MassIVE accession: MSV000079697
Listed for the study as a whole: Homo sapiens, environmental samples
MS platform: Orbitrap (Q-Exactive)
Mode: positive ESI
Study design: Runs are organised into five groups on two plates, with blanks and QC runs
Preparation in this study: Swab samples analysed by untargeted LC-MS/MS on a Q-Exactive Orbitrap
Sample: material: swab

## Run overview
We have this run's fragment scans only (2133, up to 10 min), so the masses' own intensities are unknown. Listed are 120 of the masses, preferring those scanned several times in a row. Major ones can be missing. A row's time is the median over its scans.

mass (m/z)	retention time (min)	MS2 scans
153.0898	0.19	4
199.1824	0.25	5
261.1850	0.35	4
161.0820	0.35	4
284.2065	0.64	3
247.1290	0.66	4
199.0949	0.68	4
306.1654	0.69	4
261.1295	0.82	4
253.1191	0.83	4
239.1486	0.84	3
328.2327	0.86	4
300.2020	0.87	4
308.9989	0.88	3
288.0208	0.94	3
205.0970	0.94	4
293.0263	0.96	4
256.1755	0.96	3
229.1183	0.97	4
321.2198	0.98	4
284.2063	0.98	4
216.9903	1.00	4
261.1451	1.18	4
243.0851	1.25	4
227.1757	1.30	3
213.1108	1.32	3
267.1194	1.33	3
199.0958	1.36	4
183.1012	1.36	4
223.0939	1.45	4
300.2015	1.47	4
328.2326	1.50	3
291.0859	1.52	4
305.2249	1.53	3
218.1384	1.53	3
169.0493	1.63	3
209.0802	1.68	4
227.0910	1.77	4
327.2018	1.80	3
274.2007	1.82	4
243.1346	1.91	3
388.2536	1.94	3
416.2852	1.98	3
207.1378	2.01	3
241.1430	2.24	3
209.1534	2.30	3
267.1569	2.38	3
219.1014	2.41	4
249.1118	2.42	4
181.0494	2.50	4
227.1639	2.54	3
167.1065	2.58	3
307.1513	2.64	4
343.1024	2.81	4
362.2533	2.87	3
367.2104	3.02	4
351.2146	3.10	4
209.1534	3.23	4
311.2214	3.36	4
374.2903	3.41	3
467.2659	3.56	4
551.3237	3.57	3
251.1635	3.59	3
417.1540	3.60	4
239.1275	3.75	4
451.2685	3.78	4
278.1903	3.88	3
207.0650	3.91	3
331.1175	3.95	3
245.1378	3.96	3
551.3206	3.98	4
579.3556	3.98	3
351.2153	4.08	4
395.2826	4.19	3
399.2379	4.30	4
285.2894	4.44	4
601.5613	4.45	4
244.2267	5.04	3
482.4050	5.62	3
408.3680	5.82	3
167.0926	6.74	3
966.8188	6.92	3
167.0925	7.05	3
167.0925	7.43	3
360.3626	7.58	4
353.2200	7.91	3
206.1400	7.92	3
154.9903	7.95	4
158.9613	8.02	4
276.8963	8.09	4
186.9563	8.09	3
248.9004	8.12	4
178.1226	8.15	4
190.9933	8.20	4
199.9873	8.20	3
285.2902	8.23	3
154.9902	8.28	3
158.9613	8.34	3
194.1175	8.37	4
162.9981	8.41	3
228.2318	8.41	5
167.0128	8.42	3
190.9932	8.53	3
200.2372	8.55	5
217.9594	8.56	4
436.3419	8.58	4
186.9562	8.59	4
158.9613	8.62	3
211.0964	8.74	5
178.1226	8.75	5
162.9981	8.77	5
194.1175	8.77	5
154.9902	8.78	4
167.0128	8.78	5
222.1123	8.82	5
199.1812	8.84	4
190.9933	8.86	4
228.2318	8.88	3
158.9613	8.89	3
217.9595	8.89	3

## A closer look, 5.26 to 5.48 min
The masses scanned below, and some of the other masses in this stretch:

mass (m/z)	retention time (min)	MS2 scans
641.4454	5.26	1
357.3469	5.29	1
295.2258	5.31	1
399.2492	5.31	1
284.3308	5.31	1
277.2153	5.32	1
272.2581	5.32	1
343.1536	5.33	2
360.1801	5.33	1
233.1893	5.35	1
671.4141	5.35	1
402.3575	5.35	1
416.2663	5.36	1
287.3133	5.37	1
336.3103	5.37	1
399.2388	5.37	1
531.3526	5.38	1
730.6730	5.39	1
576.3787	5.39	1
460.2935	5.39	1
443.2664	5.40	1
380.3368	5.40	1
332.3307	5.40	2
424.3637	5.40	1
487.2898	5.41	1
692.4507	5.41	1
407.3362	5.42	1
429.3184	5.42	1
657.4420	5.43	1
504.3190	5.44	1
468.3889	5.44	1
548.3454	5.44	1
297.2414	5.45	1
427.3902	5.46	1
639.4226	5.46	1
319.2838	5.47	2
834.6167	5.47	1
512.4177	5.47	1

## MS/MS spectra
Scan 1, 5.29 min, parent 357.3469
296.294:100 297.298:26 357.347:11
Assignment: C21H45N2O2+; most likely C21H44N2O2 as [M+H]+. No structure assigned. Confidence 0.90.
Candidates for C21H44N2O2 [M+H]+, with the chance of each: 3-(hexadecanoylamino)-N,N-dimethylpropan-1-amine oxide, CCCCCCCCCCCCCCCC(=O)NCCC[N+](C)(C)[O-] (26%); N-[3-(2-hydroxyethylamino)propyl]hexadecanamide, CCCCCCCCCCCCCCCC(=O)NCCCNCCO (3%); something else (71%)
Annotated peaks: 296.294 = C19H38NO+ (loss of C2H7NO); 357.347 = precursor

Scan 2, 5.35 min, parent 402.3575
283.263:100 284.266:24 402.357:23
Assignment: [M]+ of C23H48NO4; probably 2-hexadecanoyloxyethyl-bis(2-hydroxyethyl)-methylazanium, CCCCCCCCCCCCCCCC(=O)OCC[N+](C)(CCO)CCO or a near isomer. Confidence 0.70.
Annotated peaks: 283.263 = C18H35O2+; 402.357 = precursor

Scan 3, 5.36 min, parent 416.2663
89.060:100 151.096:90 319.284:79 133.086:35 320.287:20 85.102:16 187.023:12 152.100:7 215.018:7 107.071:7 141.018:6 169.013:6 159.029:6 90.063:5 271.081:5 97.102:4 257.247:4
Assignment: [M+NH4]+ of C18H38O7S; probably 2-[2-(2-dodecoxyethoxy)ethoxy]ethyl hydrogen sulfate, CCCCCCCCCCCCOCCOCCOCCOS(=O)(=O)O or a near isomer. Confidence 0.70. Class: Organic sulfuric acids and derivatives.
Annotated peaks: 85.102 = C6H13+; 89.060 = C4H9O2+; 97.102 = C7H13+; 107.071 = C4H11O3+; 133.086 = C6H13O3+; 141.018 = C6H5O4+; 151.096 = C6H15O4+; 159.029 = C6H7O5+; 319.284 = C18H39O4+ (loss of H3NO3S)

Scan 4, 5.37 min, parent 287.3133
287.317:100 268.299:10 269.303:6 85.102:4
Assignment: Best ion formula, uncertain: C18H40NO+. The selected precursor is its M+1 isotope peak. Confidence 0.72.

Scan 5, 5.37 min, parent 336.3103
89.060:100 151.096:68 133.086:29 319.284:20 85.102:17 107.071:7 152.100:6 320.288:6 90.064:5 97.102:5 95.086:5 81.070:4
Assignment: [M+NH4]+ of C18H38O4; a weak lead is Triethylene Glycol Monododecyl Ether, CCCCCCCCCCCCOCCOCCOCCO or something close to it. Confidence 0.70.
Annotated peaks: 81.070 = C6H9+; 85.102 = C6H13+; 95.086 = C7H11+; 97.102 = C7H13+; 107.071 = C4H11O3+; 151.096 = C6H15O4+; 319.284 = C18H39O4+ (loss of NH3)

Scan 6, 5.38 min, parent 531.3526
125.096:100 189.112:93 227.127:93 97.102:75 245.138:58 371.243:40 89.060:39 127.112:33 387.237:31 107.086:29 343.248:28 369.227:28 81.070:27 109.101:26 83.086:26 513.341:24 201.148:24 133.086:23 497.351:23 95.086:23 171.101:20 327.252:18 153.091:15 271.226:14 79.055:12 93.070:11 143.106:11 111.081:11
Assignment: Precursor loses H2O to 513.341. Candidate ion formulas, none certain: C28H51O9+, score 0.85. Top candidate: [M+H]+ of C28H50O9. If C28H51O9+: assigned product ions: 513.341 C28H49O8+, 387.237 C20H35O7+, 371.243 C20H35O6+, 369.227 C20H33O6+, 343.248 C19H35O5+, 327.252 C19H35O4+, 271.226 C16H31O3+, 245.138 C12H21O5+, 227.127 C12H19O4+, 201.148 C11H21O3+, 189.112 C9H17O4+, 171.101 C9H15O3+, 153.091 C9H13O2+, 143.106 C8H15O2+, 133.086 C6H13O3+, 127.112 C8H15O+, 111.081 C7H11O+, 109.101 C8H13+, 107.086 C8H11+, 97.102 C7H13+, 95.086 C7H11+, 93.070 C7H9+, 89.060 C4H9O2+, 83.086 C6H11+, 81.070 C6H9+, 79.055 C6H7+. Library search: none.

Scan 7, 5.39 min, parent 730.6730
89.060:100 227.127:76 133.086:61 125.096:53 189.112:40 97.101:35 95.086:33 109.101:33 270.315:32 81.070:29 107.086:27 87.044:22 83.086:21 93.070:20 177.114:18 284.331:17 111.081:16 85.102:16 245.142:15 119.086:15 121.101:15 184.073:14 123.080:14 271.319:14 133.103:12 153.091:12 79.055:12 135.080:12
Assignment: By mass alone: 121.101 C9H13+, 119.086 C9H11+, 111.081 C7H11O+, 109.101 C8H13+, 107.086 C8H11+, 97.101 C7H13+, 95.086 C7H11+, 93.070 C7H9+, 89.060 C4H9O2+, 87.044 C4H7O2+, 85.102 C6H13+, 83.086 C6H11+, 81.070 C6H9+, 79.055 C6H7+. No confident formula. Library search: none.

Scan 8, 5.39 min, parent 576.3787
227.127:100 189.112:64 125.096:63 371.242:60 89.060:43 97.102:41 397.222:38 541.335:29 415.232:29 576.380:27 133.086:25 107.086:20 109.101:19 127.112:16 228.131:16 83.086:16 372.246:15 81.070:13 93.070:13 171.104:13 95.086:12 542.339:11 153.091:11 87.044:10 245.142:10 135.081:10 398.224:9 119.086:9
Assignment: By mass alone: 135.081 C9H11O+, 133.086 C6H13O3+, 119.086 C9H11+, 109.101 C8H13+, 107.086 C8H11+, 97.102 C7H13+, 95.086 C7H11+, 93.070 C7H9+, 89.060 C4H9O2+, 87.044 C4H7O2+, 83.086 C6H11+, 81.070 C6H9+. No confident formula. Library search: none.

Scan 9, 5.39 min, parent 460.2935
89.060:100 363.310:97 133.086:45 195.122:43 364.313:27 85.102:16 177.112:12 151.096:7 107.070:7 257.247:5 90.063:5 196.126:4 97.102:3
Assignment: [M+NH4]+ of C20H42O8S; probably CCCCCCCCCCCCOCCOCCOCCOCCOS(=O)(=O)O or a near isomer. Confidence 0.75.
Annotated peaks: 85.102 = C6H13+; 89.060 = C4H9O2+; 107.070 = C4H11O3+; 133.086 = C6H13O3+; 151.096 = C6H15O4+; 177.112 = C8H17O4+; 195.122 = C8H19O5+; 257.247 = C16H33O2+; 363.310 = C20H43O5+ (loss of H3NO3S)

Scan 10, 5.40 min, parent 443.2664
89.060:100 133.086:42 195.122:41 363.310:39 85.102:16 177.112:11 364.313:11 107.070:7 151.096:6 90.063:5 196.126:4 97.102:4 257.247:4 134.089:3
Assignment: Appears at about the same time as scan 9, and the two masses fit one molecule, C20H42O8S, as [M+NH4]+ there and [M+H]+ here. [M+H]+ of C20H42O8S; probably CCCCCCCCCCCCOCCOCCOCCOCCOS(=O)(=O)O or a near isomer. Confidence 0.73.
Annotated peaks: 85.102 = C6H13+; 89.060 = C4H9O2+; 107.070 = C4H11O3+; 133.086 = C6H13O3+; 151.096 = C6H15O4+; 177.112 = C8H17O4+; 195.122 = C8H19O5+; 363.310 = C20H43O5+ (loss of SO3)

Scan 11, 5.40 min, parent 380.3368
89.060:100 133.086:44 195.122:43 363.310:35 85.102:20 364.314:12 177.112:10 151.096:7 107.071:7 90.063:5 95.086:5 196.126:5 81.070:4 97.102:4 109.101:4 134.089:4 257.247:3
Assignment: [M+NH4]+ of C20H42O5; probably 3,6,9,12-Tetraoxatetracosan-1-ol, CCCCCCCCCCCCOCCOCCOCCOCCO or a near isomer. Confidence 0.81.
Annotated peaks: 81.070 = C6H9+; 85.102 = C6H13+; 95.086 = C7H11+; 107.071 = C4H11O3+; 151.096 = C6H15O4+; 195.122 = C8H19O5+; 363.310 = C20H43O5+ (loss of NH3)

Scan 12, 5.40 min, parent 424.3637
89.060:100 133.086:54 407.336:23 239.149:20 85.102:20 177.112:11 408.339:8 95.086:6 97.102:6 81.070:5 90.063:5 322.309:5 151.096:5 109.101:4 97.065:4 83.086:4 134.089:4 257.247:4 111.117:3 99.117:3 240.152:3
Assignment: [M+NH4]+ of C22H46O6; probably Laureth-5, CCCCCCCCCCCCOCCOCCOCCOCCOCCO or a near isomer. Confidence 0.72.
Annotated peaks: 81.070 = C6H9+; 83.086 = C6H11+; 85.102 = C6H13+; 95.086 = C7H11+; 97.065 = C6H9O+; 97.102 = C7H13+; 109.101 = C8H13+; 151.096 = C6H15O4+; 239.149 = C10H23O6+; 322.309 = C21H40NO+; 407.336 = C22H47O6+ (loss of NH3)

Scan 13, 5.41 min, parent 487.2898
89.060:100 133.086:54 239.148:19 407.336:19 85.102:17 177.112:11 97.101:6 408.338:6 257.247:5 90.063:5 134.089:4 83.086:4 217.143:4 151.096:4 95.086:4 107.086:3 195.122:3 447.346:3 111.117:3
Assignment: [M+H]+ of C22H46O9S; a weak lead is C12-alkyl-5-ethoxy-sulfate, CCCCCCCCCCCCOCCOCCOCCOCCOCCOS(=O)(=O)O or something close to it. Confidence 0.62.
Annotated peaks: 85.102 = C6H13+; 89.060 = C4H9O2+; 97.101 = C7H13+; 133.086 = C6H13O3+; 177.112 = C8H17O4+; 239.148 = C10H23O6+; 257.247 = C16H33O2+; 407.336 = C22H47O6+ (loss of SO3)

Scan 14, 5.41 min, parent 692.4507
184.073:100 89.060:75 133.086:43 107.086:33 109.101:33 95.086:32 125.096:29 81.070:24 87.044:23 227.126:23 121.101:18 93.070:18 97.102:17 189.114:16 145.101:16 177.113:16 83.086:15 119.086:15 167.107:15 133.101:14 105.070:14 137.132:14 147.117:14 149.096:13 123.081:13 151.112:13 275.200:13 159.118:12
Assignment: By mass alone: 147.117 C11H15+, 145.101 C11H13+, 137.132 C10H17+, 133.101 C10H13+, 133.086 C6H13O3+, 121.101 C9H13+, 119.086 C9H11+, 109.101 C8H13+, 107.086 C8H11+, 105.070 C8H9+, 97.102 C7H13+, 95.086 C7H11+, 93.070 C7H9+, 89.060 C4H9O2+, 87.044 C4H7O2+, 83.086 C6H11+, 81.070 C6H9+. No confident formula. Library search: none.

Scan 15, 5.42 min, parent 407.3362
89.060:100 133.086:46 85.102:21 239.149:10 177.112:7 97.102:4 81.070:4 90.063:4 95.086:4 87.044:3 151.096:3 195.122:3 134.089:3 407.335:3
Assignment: Comes out with scan 12, and the two masses fit one molecule, C22H46O6, as [M+NH4]+ there and [M+H]+ here. [M+H]+ of C22H46O6. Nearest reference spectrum Laureth-5, CCCCCCCCCCCCOCCOCCOCCOCCOCCO; the fit is partial, so an isomer is as likely. Branching and double-bond position are not determined by this spectrum.
Annotated peaks: 85.102 = C6H13+; 97.102 = C7H13+; 151.096 = C6H15O4+; 195.122 = C8H19O5+; 239.149 = C10H23O6+; 407.335 = precursor

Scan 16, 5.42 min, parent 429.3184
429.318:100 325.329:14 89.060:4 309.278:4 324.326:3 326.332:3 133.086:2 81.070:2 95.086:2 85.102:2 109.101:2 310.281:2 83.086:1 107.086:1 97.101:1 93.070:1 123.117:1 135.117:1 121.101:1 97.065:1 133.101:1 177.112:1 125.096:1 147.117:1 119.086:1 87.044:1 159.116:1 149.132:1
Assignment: Appears at about the same time as scan 12, and together they fit one molecule, C22H46O6, as [M+NH4]+ there and [M+Na]+ here. That would make the ion C22H46NaO6+.

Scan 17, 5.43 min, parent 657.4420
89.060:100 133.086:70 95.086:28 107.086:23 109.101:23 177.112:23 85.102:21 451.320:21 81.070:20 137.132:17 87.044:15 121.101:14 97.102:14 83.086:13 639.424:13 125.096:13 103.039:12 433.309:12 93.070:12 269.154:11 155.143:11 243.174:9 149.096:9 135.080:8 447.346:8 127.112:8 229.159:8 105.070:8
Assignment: Best ion formula, uncertain: C33H61N4O9+. Another ion of the same compound would help confirm this. Confidence 0.59.
Annotated peaks: 81.070 = C6H9+; 83.086 = C6H11+; 85.102 = C6H13+; 87.044 = C4H7O2+; 93.070 = C7H9+; 95.086 = C7H11+; 97.102 = C7H13+; 103.039 = C4H7O3+; 105.070 = C8H9+; 107.086 = C8H11+; 109.101 = C8H13+; 121.101 = C9H13+; 127.112 = C8H15O+; 135.080 = C9H11O+; 137.132 = C10H17+; 149.096 = C10H13O+; 155.143 = C10H19O+; 229.159 = C16H21O+; 243.174 = C17H23O+; 269.154 = C18H21O2+; 433.309 = C30H41O2+; 447.346 = C28H47O4+; 451.320 = C30H43O3+

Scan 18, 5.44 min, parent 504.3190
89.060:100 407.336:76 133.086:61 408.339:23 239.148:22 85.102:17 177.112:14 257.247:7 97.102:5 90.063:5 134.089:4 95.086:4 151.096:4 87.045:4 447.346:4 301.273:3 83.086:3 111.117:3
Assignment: [M+NH4]+ of C22H46O9S; probably C12-alkyl-5-ethoxy-sulfate, CCCCCCCCCCCCOCCOCCOCCOCCOCCOS(=O)(=O)O or a near isomer. Confidence 0.73.
Annotated peaks: 85.102 = C6H13+; 89.060 = C4H9O2+; 95.086 = C7H11+; 97.102 = C7H13+; 133.086 = C6H13O3+; 177.112 = C8H17O4+; 239.148 = C10H23O6+; 257.247 = C16H33O2+; 407.336 = C22H47O6+ (loss of H3NO3S)

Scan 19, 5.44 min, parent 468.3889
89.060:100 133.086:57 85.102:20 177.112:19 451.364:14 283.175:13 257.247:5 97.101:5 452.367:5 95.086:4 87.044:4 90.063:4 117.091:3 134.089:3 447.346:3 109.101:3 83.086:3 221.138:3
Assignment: C24H54NO7+; most likely C24H50O7 as [M+NH4]+. No structure assigned. Confidence 0.80.
Candidates for C24H50O7 [M+NH4]+, with the chance of each: Hexaethylene glycol monododecyl ether, CCCCCCCCCCCCOCCOCCOCCOCCOCCOCCO (38%); CCCCCCCCCCC(C)OCCOCCOCCOCCOCCOCCO (in silico) (5%); something else (57%)
Annotated peaks: 85.102 = C6H13+; 87.044 = C4H7O2+; 95.086 = C7H11+; 97.101 = C7H13+; 257.247 = C16H33O2+; 283.175 = C12H27O7+; 451.364 = C24H51O7+ (loss of NH3)

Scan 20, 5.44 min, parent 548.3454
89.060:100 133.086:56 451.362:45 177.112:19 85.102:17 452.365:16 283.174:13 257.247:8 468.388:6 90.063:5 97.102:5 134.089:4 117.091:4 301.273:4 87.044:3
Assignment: [M+NH4]+ of C24H50O10S; a weak lead is CCCCCCCCCCCCOCCOCCOCCOCCOCCOCCOS(=O)(=O)O or something close to it. Confidence 0.69.
Annotated peaks: 85.102 = C6H13+; 89.060 = C4H9O2+; 97.102 = C7H13+; 133.086 = C6H13O3+; 177.112 = C8H17O4+; 257.247 = C16H33O2+; 283.174 = C12H27O7+; 451.362 = C24H51O7+ (loss of H3NO3S)

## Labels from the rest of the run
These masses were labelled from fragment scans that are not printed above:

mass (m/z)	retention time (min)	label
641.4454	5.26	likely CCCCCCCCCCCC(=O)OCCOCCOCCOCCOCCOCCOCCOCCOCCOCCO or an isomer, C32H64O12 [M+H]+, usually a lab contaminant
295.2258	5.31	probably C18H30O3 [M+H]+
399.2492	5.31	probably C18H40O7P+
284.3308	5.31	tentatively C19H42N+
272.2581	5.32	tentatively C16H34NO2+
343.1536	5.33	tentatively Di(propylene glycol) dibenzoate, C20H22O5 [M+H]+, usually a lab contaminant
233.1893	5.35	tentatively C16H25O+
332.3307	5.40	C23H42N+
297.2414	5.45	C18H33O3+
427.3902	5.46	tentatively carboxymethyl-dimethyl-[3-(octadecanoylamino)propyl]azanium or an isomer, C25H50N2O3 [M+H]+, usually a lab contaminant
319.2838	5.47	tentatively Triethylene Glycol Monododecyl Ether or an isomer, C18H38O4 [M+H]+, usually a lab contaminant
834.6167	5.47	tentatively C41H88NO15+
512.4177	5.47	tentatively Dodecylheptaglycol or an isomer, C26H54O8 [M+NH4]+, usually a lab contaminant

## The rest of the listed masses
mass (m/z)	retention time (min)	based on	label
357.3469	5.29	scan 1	probably C21H44N2O2 [M+H]+
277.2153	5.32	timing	probably [M+H-H2O]+ of the molecule that gives 295.2258 (C18H30O3)
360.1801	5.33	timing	probably [M+NH4]+ of the molecule that gives 343.1536 (tentatively Di(propylene glycol) dibenzoate), usually a lab contaminant
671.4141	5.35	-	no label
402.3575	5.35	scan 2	likely 2-hexadecanoyloxyethyl-bis(2-hydroxyethyl)-methylazanium or an isomer, C23H48NO4 [M]+, usually a lab contaminant
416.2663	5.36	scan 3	likely 2-[2-(2-dodecoxyethoxy)ethoxy]ethyl hydrogen sulfate or an isomer, C18H38O7S [M+NH4]+, usually a lab contaminant
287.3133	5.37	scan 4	perhaps an isotope peak of C18H40NO+
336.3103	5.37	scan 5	tentatively Triethylene Glycol Monododecyl Ether or an isomer, C18H38O4 [M+NH4]+, usually a lab contaminant
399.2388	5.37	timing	probably [M+H]+ of the molecule that gives 416.2663 (C18H38O7S), usually a lab contaminant
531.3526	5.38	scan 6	no label
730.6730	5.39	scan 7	no label
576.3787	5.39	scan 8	no label
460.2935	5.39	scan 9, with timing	probably [M+NH4]+ of the molecule that gives 443.2664 (likely CCCCCCCCCCCCOCCOCCOCCOCCOS(=O)(=O)O or an isomer), usually a lab contaminant
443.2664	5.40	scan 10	likely CCCCCCCCCCCCOCCOCCOCCOCCOS(=O)(=O)O or an isomer, C20H42O8S [M+H]+, usually a lab contaminant
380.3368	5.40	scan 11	likely 3,6,9,12-Tetraoxatetracosan-1-ol or an isomer, C20H42O5 [M+NH4]+, usually a lab contaminant
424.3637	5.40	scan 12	likely Laureth-5 or an isomer, C22H46O6 [M+NH4]+, usually a lab contaminant
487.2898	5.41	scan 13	tentatively C12-alkyl-5-ethoxy-sulfate or an isomer, C22H46O9S [M+H]+, usually a lab contaminant
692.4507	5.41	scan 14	no label
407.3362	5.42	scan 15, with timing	probably [M+H]+ of the molecule that gives 424.3637 (likely Laureth-5 or an isomer), usually a lab contaminant
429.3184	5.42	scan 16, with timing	probably [M+Na]+ of the molecule that gives 424.3637 (likely Laureth-5 or an isomer), usually a lab contaminant
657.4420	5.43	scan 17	tentatively C33H61N4O9+
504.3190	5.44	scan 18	likely C12-alkyl-5-ethoxy-sulfate or an isomer, C22H46O9S [M+NH4]+, usually a lab contaminant
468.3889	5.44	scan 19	probably C24H50O7 [M+NH4]+
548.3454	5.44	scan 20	tentatively CCCCCCCCCCCCOCCOCCOCCOCCOCCOCCOS(=O)(=O)O or an isomer, C24H50O10S [M+NH4]+, usually a lab contaminant
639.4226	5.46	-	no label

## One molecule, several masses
- At 5.31 min, 2 masses probably come from one molecule, C18H30O3: 295.2258 [M+H]+ and 277.2153 [M+H-H2O]+.
- At 5.33 min, 2 masses probably come from one molecule, tentatively Di(propylene glycol) dibenzoate (C20H22O5), usually a lab contaminant: 343.1536 [M+H]+ and 360.1801 [M+NH4]+.
- At 5.36 min, 2 masses probably come from one molecule, likely 2-[2-(2-dodecoxyethoxy)ethoxy]ethyl hydrogen sulfate or an isomer (C18H38O7S), usually a lab contaminant: 416.2663 [M+NH4]+ and 399.2388 [M+H]+.
- At 5.40 min, 2 masses probably come from one molecule, likely CCCCCCCCCCCCOCCOCCOCCOCCOS(=O)(=O)O or an isomer (C20H42O8S), usually a lab contaminant: 443.2664 [M+H]+ and 460.2935 [M+NH4]+.
- At 5.40 min, 3 masses probably come from one molecule, likely Laureth-5 or an isomer (C22H46O6), usually a lab contaminant: 424.3637 [M+NH4]+, 407.3362 [M+H]+ and 429.3184 [M+Na]+.